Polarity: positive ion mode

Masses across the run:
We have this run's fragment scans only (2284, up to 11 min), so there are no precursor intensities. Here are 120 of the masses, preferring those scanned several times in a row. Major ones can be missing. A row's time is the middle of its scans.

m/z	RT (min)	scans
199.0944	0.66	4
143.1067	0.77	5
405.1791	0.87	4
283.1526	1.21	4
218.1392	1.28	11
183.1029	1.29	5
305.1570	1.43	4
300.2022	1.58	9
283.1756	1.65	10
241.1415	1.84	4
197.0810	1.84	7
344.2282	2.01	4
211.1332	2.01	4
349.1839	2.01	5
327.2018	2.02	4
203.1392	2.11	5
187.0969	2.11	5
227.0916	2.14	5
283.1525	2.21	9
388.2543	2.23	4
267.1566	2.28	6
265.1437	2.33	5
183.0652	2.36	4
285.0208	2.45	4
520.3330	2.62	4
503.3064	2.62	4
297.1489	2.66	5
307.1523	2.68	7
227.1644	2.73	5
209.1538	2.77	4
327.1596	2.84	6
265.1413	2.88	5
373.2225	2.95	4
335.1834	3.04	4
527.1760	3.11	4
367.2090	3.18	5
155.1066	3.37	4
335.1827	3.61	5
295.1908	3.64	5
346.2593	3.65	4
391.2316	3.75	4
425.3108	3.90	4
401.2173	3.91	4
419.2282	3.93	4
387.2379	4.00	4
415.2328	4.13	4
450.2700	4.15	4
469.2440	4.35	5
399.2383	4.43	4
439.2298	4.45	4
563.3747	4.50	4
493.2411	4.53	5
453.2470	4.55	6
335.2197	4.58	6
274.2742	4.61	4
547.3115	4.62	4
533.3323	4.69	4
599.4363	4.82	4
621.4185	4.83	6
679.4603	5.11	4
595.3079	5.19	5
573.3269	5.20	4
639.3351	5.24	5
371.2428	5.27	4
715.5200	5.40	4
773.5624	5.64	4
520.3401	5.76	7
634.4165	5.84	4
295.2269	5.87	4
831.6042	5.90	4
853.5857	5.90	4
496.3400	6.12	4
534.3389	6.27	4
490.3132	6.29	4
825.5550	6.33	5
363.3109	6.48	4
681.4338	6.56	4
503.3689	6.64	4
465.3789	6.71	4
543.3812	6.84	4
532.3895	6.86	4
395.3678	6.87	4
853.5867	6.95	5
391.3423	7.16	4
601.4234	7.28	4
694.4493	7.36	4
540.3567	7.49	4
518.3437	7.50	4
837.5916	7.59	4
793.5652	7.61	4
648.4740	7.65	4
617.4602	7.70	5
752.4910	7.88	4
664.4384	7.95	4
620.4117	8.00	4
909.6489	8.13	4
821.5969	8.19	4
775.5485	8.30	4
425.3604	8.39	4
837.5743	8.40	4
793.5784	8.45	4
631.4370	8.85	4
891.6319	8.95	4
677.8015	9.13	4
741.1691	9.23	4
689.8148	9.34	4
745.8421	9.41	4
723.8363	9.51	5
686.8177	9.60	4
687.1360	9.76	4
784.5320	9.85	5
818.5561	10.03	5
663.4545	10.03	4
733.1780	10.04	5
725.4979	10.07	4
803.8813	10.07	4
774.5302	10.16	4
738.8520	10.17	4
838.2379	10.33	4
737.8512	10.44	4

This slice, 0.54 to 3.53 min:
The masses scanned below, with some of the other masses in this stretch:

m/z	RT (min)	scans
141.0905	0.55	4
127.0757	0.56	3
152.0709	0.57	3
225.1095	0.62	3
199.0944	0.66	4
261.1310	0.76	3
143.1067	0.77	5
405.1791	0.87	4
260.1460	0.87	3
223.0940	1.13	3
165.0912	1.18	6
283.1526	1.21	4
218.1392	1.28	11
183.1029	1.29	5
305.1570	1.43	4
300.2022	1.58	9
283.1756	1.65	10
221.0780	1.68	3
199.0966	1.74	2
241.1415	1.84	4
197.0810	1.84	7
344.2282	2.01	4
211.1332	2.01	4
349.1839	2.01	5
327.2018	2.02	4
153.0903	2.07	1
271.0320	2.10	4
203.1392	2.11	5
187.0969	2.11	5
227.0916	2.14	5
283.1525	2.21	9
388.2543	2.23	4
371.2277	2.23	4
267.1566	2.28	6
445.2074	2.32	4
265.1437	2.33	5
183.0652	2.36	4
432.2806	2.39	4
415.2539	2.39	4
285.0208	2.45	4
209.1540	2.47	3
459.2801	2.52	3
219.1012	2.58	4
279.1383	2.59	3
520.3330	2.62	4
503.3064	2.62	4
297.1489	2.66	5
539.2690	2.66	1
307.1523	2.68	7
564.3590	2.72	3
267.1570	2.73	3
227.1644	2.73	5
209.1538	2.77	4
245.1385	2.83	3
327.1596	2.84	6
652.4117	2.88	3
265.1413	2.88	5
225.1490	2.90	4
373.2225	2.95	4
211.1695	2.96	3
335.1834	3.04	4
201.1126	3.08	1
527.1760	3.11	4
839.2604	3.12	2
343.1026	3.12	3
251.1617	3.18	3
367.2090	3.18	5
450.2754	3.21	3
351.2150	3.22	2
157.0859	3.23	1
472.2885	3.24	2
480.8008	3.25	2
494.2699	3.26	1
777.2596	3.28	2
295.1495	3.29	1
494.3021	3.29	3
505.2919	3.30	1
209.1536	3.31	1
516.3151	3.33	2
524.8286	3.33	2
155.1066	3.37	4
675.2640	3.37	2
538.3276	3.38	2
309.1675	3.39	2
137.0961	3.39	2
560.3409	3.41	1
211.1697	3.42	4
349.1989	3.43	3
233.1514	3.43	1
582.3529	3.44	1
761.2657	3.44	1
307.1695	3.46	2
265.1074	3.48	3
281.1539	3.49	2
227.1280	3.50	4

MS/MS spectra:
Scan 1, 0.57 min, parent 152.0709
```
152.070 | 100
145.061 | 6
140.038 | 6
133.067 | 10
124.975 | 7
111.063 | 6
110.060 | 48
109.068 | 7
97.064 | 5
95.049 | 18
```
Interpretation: C8H10NO2+; most likely C8H9NO2 as [M+H]+. No structure assigned. Confidence 0.97.
Fragment ions:
152.070 precursor
110.060 C6H8NO+ (loss of C2H2O)
97.064 C6H9O+ (loss of C2HNO)
95.049 C6H7O+ (loss of C2H3NO)
Structure candidates for C8H9NO2 [M+H]+, most likely first:
Acetaminophen, CC(=O)Nc1ccc(O)cc1, p=0.11
1H-azepin-4-yl acetate, CC(=O)OC1=CC=CNC=C1, p=0.03
none of these, p=0.86

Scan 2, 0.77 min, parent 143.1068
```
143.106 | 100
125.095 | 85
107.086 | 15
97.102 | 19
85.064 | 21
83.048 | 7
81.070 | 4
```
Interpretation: C8H15O2+; most likely C8H14O2 as [M+H]+. No structure assigned. Confidence 0.78.
Fragment ions:
143.106 precursor
125.095 C8H13O+ (loss of H2O)
107.086 C8H11+ (loss of 2 H2O)
97.102 C7H13+ (loss of CH2O2)
85.064 C5H9O+ (loss of C3H6O)
83.048 C5H7O+ (loss of C3H8O)
81.070 C6H9+ (loss of C2H6O2)

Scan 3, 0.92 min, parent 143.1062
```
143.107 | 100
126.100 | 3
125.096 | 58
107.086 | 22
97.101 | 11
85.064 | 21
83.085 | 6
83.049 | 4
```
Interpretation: The ion is C8H15O2+. Confidence 1.00.
Fragment ions:
143.107 precursor
125.096 C8H13O+ (loss of H2O)
107.086 C8H11+ (loss of 2 H2O)
97.101 C7H13+ (loss of CH2O2)
85.064 C5H9O+ (loss of C3H6O)
83.085 C6H11+ (loss of C2H4O2)
83.049 C5H7O+ (loss of C3H8O)

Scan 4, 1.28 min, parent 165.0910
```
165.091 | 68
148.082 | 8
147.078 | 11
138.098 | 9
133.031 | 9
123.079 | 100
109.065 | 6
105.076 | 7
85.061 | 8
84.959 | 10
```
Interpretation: The ion is C10H13O2+. Confidence 0.98.
Fragment ions:
165.091 precursor
123.079 C8H11O+ (loss of C2H2O)
109.065 C7H9O+ (loss of C3H4O)

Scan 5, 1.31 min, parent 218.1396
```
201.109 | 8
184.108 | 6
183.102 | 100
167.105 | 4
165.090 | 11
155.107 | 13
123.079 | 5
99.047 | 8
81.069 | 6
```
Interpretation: C10H20NO4+; most likely C10H16O4 as [M+NH4]+. No structure assigned. Confidence 0.95.
Fragment ions:
183.102 C10H15O3+ (loss of H2O + NH3)
165.090 C10H13O2+ (loss of 2 H2O + NH3)
155.107 C9H15O2+ (loss of CH5NO2)
81.069 C6H9+
Structure candidates for C10H16O4 [M+NH4]+, most likely first:
6,9-dioxo-decanoic acid, CC(=O)CCC(=O)CCCCC(=O)O, p=0.32
2-[1-(carboxymethyl)cyclohexyl]acetic acid, O=C(O)CC1(CC(=O)O)CCCCC1, p=0.05
none of these, p=0.63

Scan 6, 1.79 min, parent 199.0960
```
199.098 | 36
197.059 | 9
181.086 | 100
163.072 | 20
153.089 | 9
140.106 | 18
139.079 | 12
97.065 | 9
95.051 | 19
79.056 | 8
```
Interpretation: The ion is C10H15O4+. Confidence 0.99.
Fragment ions:
199.098 precursor
181.086 C10H13O3+ (loss of H2O)
97.065 C6H9O+

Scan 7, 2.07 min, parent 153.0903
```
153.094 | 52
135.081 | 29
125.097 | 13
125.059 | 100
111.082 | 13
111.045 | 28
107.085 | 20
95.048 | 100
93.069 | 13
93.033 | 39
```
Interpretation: Neutral losses: H2O to 135.081, C2H4 to 125.059, CH2O2 to 107.085, C2H4O2 to 93.069. Low-mass fragments fit 135.081 C9H11O+, 111.045 C6H7O2+, 107.085 C8H11+, 93.069 C7H9+.

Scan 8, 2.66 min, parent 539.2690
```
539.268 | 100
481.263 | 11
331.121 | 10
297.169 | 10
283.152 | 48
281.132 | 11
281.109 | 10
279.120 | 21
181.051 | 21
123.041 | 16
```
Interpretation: Not annotated.

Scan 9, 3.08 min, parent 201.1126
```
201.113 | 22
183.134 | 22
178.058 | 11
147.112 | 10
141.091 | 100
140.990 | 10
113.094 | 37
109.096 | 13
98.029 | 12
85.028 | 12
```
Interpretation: Best ion formula, uncertain: C10H17O4+.

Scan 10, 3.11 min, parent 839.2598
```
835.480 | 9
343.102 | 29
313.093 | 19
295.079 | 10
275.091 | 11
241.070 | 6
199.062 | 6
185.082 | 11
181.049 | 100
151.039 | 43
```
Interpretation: C38H47O21+; most likely C38H46O21 as [M+H]+. No structure assigned. Confidence 0.95. Class: Tannins.
Fragment ions:
343.102 C15H19O9+
295.079 C14H15O7+
275.091 C15H15O5+
241.070 C11H13O6+
181.049 C9H9O4+
151.039 C8H7O3+

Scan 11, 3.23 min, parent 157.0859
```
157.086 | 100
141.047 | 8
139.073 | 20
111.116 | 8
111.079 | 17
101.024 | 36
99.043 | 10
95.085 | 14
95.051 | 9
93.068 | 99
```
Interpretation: The ion is C8H13O3+.

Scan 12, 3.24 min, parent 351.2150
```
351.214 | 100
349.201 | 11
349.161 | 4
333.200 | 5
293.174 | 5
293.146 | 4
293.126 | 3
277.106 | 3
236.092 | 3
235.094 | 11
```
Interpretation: Best ion formula, uncertain: C20H31O5+. A better scan would help confirm this.

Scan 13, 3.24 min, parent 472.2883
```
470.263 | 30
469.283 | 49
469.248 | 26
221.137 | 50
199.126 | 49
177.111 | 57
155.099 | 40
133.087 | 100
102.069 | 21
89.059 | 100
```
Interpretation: Best ion formula, uncertain: C24H42NO8+. A better scan would help confirm this.

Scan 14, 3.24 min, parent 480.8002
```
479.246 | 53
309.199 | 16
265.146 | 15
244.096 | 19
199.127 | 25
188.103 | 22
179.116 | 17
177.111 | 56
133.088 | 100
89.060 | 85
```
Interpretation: Low-mass fragments fit 89.060 C4H9O2+. Commonly read as 89.060 (polyethylene glycol unit), though other structures fit.

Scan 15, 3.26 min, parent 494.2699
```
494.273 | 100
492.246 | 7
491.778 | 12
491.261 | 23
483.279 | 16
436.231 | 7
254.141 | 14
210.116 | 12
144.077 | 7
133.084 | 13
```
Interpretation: Best ion formula, uncertain: C24H41NNaO8+. Another ion of the same compound would help confirm this.

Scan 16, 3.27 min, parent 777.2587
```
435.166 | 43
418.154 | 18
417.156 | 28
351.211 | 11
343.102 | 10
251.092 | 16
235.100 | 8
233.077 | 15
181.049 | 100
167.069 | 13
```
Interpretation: Best ion formula, uncertain: C37H45O18+. A better scan would help confirm this. Confidence 0.78.
Fragment ions:
435.166 C22H27O9+
418.154 C29H22O3+•
351.211 C27H27+
343.102 C15H19O9+
181.049 C9H9O4+
167.069 C9H11O3+

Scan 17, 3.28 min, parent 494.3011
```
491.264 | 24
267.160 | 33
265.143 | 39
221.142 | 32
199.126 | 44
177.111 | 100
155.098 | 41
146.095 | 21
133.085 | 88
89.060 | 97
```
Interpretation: Low-mass fragments fit 146.095 C10H12N+, 89.060 C4H9O2+. Commonly read as 89.060 (polyethylene glycol unit), though other structures fit.

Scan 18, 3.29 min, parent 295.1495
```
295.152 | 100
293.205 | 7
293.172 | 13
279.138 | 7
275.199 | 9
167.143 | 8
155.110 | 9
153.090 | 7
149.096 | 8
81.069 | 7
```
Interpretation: Low-mass fragments fit 81.069 C6H9+.

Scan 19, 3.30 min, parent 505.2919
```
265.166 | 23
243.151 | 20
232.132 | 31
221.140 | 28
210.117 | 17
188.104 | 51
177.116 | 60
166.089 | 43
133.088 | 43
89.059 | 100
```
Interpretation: Low-mass fragments fit 89.059 C4H9O2+. Commonly read as 89.059 (polyethylene glycol unit), though other structures fit.

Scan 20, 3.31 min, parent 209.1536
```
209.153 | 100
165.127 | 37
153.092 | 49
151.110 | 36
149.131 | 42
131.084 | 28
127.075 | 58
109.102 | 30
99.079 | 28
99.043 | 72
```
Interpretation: The ion is C13H21O2+.

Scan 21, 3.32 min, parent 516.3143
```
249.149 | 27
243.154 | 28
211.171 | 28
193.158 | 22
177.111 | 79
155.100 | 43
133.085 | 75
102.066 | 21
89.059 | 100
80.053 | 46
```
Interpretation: Best ion formula, uncertain: C26H46NO9+. A better scan would help confirm this.

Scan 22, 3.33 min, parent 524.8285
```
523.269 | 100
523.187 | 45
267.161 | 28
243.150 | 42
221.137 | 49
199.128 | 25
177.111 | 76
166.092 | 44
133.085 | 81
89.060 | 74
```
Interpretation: Low-mass fragments fit 89.060 C4H9O2+. Commonly read as 89.060 (polyethylene glycol unit), though other structures fit.

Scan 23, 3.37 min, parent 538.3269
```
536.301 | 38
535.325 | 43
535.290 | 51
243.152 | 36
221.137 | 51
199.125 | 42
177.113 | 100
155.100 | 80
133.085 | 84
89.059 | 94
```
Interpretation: Low-mass fragments fit 89.059 C4H9O2+. Commonly read as 89.059 (polyethylene glycol unit), though other structures fit.

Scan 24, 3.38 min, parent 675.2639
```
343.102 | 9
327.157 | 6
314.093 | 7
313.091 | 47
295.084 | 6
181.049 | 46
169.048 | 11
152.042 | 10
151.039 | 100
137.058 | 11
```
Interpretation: Tentatively COc1cc(CC(CO)C(CO)Cc2ccc(OC3OC(COC(=O)c4ccc(O)c(OC)c4)C(O)C(O)C3O)c(OC)c2)ccc1O or a related isomer (C34H42O14, [M+H]+). Confidence 0.58.
Fragment ions:
343.102 C15H19O9+
327.157 C20H23O4+
313.091 C14H17O8+
181.049 C9H9O4+
169.048 C8H9O4+
151.039 C8H7O3+

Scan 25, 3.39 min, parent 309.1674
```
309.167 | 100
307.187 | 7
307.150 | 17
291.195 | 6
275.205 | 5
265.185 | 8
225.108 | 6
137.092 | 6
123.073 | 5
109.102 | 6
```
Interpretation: Best ion formula, uncertain: C15H26NaO5+.

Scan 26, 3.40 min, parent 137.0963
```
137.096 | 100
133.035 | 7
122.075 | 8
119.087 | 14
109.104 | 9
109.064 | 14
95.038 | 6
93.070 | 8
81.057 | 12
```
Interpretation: Best ion formula, uncertain: C9H13O+.

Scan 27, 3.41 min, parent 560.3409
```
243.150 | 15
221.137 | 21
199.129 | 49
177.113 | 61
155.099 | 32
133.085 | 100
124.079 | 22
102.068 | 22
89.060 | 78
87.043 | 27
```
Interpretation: Best ion formula, uncertain: C28H50NO10+. A better scan would help confirm this. Confidence 0.86.
Fragment ions:
221.137 C10H21O5+
133.085 C6H13O3+
89.060 C4H9O2+
87.043 C4H7O2+

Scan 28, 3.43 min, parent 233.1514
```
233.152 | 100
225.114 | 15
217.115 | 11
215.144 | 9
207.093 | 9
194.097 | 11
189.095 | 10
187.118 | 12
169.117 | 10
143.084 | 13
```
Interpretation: The ion is C13H22NaO2+. Another ion of the same compound would help confirm this.

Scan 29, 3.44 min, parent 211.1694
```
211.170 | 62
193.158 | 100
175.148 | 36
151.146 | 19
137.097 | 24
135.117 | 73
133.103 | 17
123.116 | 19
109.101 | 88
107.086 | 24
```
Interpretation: C13H23O2+; most likely C13H22O2 as [M+H]+. No structure assigned. A better scan would help confirm this. Confidence 0.89.
Fragment ions:
211.170 precursor
193.158 C13H21O+ (loss of H2O)
175.148 C13H19+ (loss of 2 H2O)
135.117 C10H15+ (loss of C3H8O2)
123.116 C9H15+ (loss of C4H8O2)
109.101 C8H13+
107.086 C8H11+

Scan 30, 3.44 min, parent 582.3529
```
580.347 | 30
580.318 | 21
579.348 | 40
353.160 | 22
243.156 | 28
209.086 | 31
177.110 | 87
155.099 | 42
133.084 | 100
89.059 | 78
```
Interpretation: Low-mass fragments fit 89.059 C4H9O2+. Commonly read as 89.059 (polyethylene glycol unit), though other structures fit.

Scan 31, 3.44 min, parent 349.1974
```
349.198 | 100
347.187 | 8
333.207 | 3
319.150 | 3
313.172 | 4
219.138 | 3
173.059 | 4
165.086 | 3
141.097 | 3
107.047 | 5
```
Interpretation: No confident match or formula.

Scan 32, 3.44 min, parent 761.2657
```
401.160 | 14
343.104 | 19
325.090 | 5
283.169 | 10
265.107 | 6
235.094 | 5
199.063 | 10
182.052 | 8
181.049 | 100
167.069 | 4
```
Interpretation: C37H45O17+; most likely C37H44O17 as [M+H]+. No structure assigned. Confidence 0.94. Class: Lignan glycosides.
Fragment ions:
401.160 C22H25O7+
325.090 C15H17O8+
283.169 C19H23O2+
265.107 C14H17O5+
181.049 C9H9O4+
Structure candidates for C37H44O17 [M+H]+, most likely first:
COc1cc(C(=O)OCC2OC(Oc3c(OC)cc(C4OCC5C(c6cc(OC)c(O)c(OC)c6)OCC45)cc3OC)C(O)C(O)C2O)cc(OC)c1O (in silico), p=0.21
none of these, p=0.79

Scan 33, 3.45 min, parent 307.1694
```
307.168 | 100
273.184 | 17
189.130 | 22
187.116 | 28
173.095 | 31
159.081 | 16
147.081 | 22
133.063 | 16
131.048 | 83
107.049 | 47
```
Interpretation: Best ion formula, uncertain: C21H23O2+.

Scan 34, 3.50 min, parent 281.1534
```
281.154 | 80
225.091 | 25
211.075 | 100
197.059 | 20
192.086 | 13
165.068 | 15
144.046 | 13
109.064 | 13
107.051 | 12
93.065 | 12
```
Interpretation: The ion is C19H21O2+. Confidence 0.98.
Fragment ions:
281.154 precursor
225.091 C15H13O2+ (loss of C4H8)
211.075 C14H11O2+ (loss of C5H10)
197.059 C13H9O2+ (loss of C6H12)
109.064 C7H9O+
Structure candidates for C19H20O2 [M+H]+, most likely first:
4-O-Methylhonokiol, C=CCc1ccc(O)c(-c2ccc(OC)c(CC=C)c2)c1, p=0.47
[1,1'-Biphenyl]-4-ol, 2'-methoxy-3,5'-di-2-propenyl-, C=CCc1ccc(OC)c(-c2ccc(O)c(CC=C)c2)c1, p=0.07
4-(2-methoxy-3-prop-2-enylphenyl)-2-prop-2-enylphenol, C=CCc1cc(-c2cccc(CC=C)c2OC)ccc1O, p=0.05
2-(3-methoxy-4-prop-2-enylphenyl)-4-prop-2-enylphenol, C=CCc1ccc(O)c(-c2ccc(CC=C)c(OC)c2)c1, p=0.04
none of these, p=0.37

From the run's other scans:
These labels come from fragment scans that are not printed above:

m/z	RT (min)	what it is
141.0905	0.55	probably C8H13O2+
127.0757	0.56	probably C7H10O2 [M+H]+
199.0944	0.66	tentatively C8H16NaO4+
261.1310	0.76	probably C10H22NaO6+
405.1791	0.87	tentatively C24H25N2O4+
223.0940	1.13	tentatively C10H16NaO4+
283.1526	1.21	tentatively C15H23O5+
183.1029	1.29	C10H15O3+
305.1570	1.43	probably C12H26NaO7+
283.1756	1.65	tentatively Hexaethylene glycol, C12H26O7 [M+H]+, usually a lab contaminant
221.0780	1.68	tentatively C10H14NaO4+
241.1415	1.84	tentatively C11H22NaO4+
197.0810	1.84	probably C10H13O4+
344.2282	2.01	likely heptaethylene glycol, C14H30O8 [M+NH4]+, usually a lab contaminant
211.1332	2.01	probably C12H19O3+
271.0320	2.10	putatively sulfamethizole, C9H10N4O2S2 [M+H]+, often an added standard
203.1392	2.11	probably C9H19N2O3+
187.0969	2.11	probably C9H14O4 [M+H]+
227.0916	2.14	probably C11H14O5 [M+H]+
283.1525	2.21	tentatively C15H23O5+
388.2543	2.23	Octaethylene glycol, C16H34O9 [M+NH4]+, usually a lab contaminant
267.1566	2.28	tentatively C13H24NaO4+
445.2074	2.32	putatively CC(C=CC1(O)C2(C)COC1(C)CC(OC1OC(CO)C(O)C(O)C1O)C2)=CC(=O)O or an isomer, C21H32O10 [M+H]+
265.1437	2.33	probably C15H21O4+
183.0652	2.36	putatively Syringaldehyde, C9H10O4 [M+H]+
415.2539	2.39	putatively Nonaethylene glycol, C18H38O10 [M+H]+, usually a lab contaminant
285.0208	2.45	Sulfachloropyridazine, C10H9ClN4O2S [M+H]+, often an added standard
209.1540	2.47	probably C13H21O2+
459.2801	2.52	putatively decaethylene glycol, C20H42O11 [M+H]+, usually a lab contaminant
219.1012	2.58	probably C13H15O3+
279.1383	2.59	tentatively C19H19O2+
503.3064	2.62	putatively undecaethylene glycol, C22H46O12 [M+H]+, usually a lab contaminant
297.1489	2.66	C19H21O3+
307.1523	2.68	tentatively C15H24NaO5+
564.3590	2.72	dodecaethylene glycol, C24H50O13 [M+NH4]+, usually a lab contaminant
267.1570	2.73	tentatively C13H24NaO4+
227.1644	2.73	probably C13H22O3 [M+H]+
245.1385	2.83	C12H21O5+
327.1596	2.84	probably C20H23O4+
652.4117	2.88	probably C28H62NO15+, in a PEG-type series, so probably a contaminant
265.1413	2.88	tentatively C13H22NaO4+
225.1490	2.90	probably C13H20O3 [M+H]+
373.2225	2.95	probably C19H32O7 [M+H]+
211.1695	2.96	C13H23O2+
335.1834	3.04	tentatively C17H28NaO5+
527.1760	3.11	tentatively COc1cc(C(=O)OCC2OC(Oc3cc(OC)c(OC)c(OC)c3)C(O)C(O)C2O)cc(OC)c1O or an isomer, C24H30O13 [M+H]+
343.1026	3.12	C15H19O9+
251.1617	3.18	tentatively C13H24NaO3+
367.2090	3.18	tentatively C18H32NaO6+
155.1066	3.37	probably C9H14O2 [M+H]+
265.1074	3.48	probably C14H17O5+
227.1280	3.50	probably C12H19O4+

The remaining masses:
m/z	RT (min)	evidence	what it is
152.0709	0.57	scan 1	probably C8H9NO2 [M+H]+
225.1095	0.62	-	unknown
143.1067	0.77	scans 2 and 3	probably C8H14O2 [M+H]+
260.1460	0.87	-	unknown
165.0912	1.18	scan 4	C10H13O2+
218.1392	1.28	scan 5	probably C10H16O4 [M+NH4]+
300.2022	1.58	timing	probably [M+NH4]+ of the molecule that gives 283.1756 (tentatively Hexaethylene glycol), usually a lab contaminant
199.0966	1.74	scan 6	C10H15O4+
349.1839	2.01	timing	probably [M+Na]+ of the molecule that gives 344.2282 (likely heptaethylene glycol), usually a lab contaminant
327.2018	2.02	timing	probably [M+H]+ of the molecule that gives 344.2282 (likely heptaethylene glycol), usually a lab contaminant
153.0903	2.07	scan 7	unknown
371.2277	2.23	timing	probably [M+H]+ of the molecule that gives 388.2543 (Octaethylene glycol), usually a lab contaminant
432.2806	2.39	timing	probably [M+NH4]+ of the molecule that gives 415.2539 (putatively Nonaethylene glycol), usually a lab contaminant
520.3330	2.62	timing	probably [M+NH4]+ of the molecule that gives 503.3064 (putatively undecaethylene glycol), usually a lab contaminant
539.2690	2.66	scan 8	unknown
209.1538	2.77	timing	probably [M+H-H2O]+ of the molecule that gives 227.1644 (C13H22O3)
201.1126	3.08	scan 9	tentatively C10H17O4+
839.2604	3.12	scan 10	probably C38H46O21 [M+H]+
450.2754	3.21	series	likely an ethoxylated polymer, in a series 44.026 Da apart in neutral mass
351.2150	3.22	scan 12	tentatively C20H31O5+
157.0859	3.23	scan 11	probably C8H13O3+
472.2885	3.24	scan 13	tentatively C24H42NO8+, in a PEG-type series, so probably a contaminant
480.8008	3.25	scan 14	unknown
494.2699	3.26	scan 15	tentatively C24H41NNaO8+
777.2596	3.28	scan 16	tentatively C37H45O18+
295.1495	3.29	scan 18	unknown
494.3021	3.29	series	likely an ethoxylated polymer, in a series 44.026 Da apart in neutral mass
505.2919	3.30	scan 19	unknown
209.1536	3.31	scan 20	probably C13H21O2+
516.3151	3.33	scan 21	tentatively C26H46NO9+, in a PEG-type series, so probably a contaminant
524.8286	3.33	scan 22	unknown
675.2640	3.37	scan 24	tentatively COc1cc(CC(CO)C(CO)Cc2ccc(OC3OC(COC(=O)c4ccc(O)c(OC)c4)C(O)C(O)C3O)c(OC)c2)ccc1O or an isomer, C34H42O14 [M+H]+
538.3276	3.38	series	likely an ethoxylated polymer, in a series 44.026 Da apart in neutral mass
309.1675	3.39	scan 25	tentatively C15H26NaO5+
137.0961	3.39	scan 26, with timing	probably [M+H-H2O]+ of the molecule that gives 155.1066 (C9H14O2)
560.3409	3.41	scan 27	tentatively C28H50NO10+, in a PEG-type series, so probably a contaminant
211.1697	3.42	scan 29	probably C13H22O2 [M+H]+
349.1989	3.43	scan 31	unknown
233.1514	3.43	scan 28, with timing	probably [M+Na]+ of the molecule that gives 211.1697 (C13H22O2)
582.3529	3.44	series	likely an ethoxylated polymer, in a series 44.026 Da apart in neutral mass
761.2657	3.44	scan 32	probably C37H44O17 [M+H]+
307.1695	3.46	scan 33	tentatively C21H23O2+
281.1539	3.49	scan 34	C19H21O2+

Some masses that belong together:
- At 1.65 min, 2 masses probably come from one molecule, tentatively Hexaethylene glycol (C12H26O7), usually a lab contaminant: 283.1756 [M+H]+ and 300.2022 [M+NH4]+.
- At 2.01 min, 3 masses probably come from one molecule, likely heptaethylene glycol (C14H30O8), usually a lab contaminant: 344.2282 [M+NH4]+, 327.2018 [M+H]+ and 349.1839 [M+Na]+.
- At 2.23 min, 2 masses probably come from one molecule, Octaethylene glycol (C16H34O9), usually a lab contaminant: 388.2543 [M+NH4]+ and 371.2277 [M+H]+.
- At 2.39 min, 2 masses probably come from one molecule, putatively Nonaethylene glycol (C18H38O10), usually a lab contaminant: 415.2539 [M+H]+ and 432.2806 [M+NH4]+.
- At 2.62 min, 2 masses probably come from one molecule, putatively undecaethylene glycol (C22H46O12), usually a lab contaminant: 503.3064 [M+H]+ and 520.3330 [M+NH4]+.
- At 2.73 min, 2 masses probably come from one molecule, C13H22O3: 227.1644 [M+H]+ and 209.1538 [M+H-H2O]+.
- At 3.37 min, 2 masses probably come from one molecule, C9H14O2: 155.1066 [M+H]+ and 137.0961 [M+H-H2O]+.
- At 3.42 min, 2 masses probably come from one molecule, C13H22O2: 211.1697 [M+H]+ and 233.1514 [M+Na]+.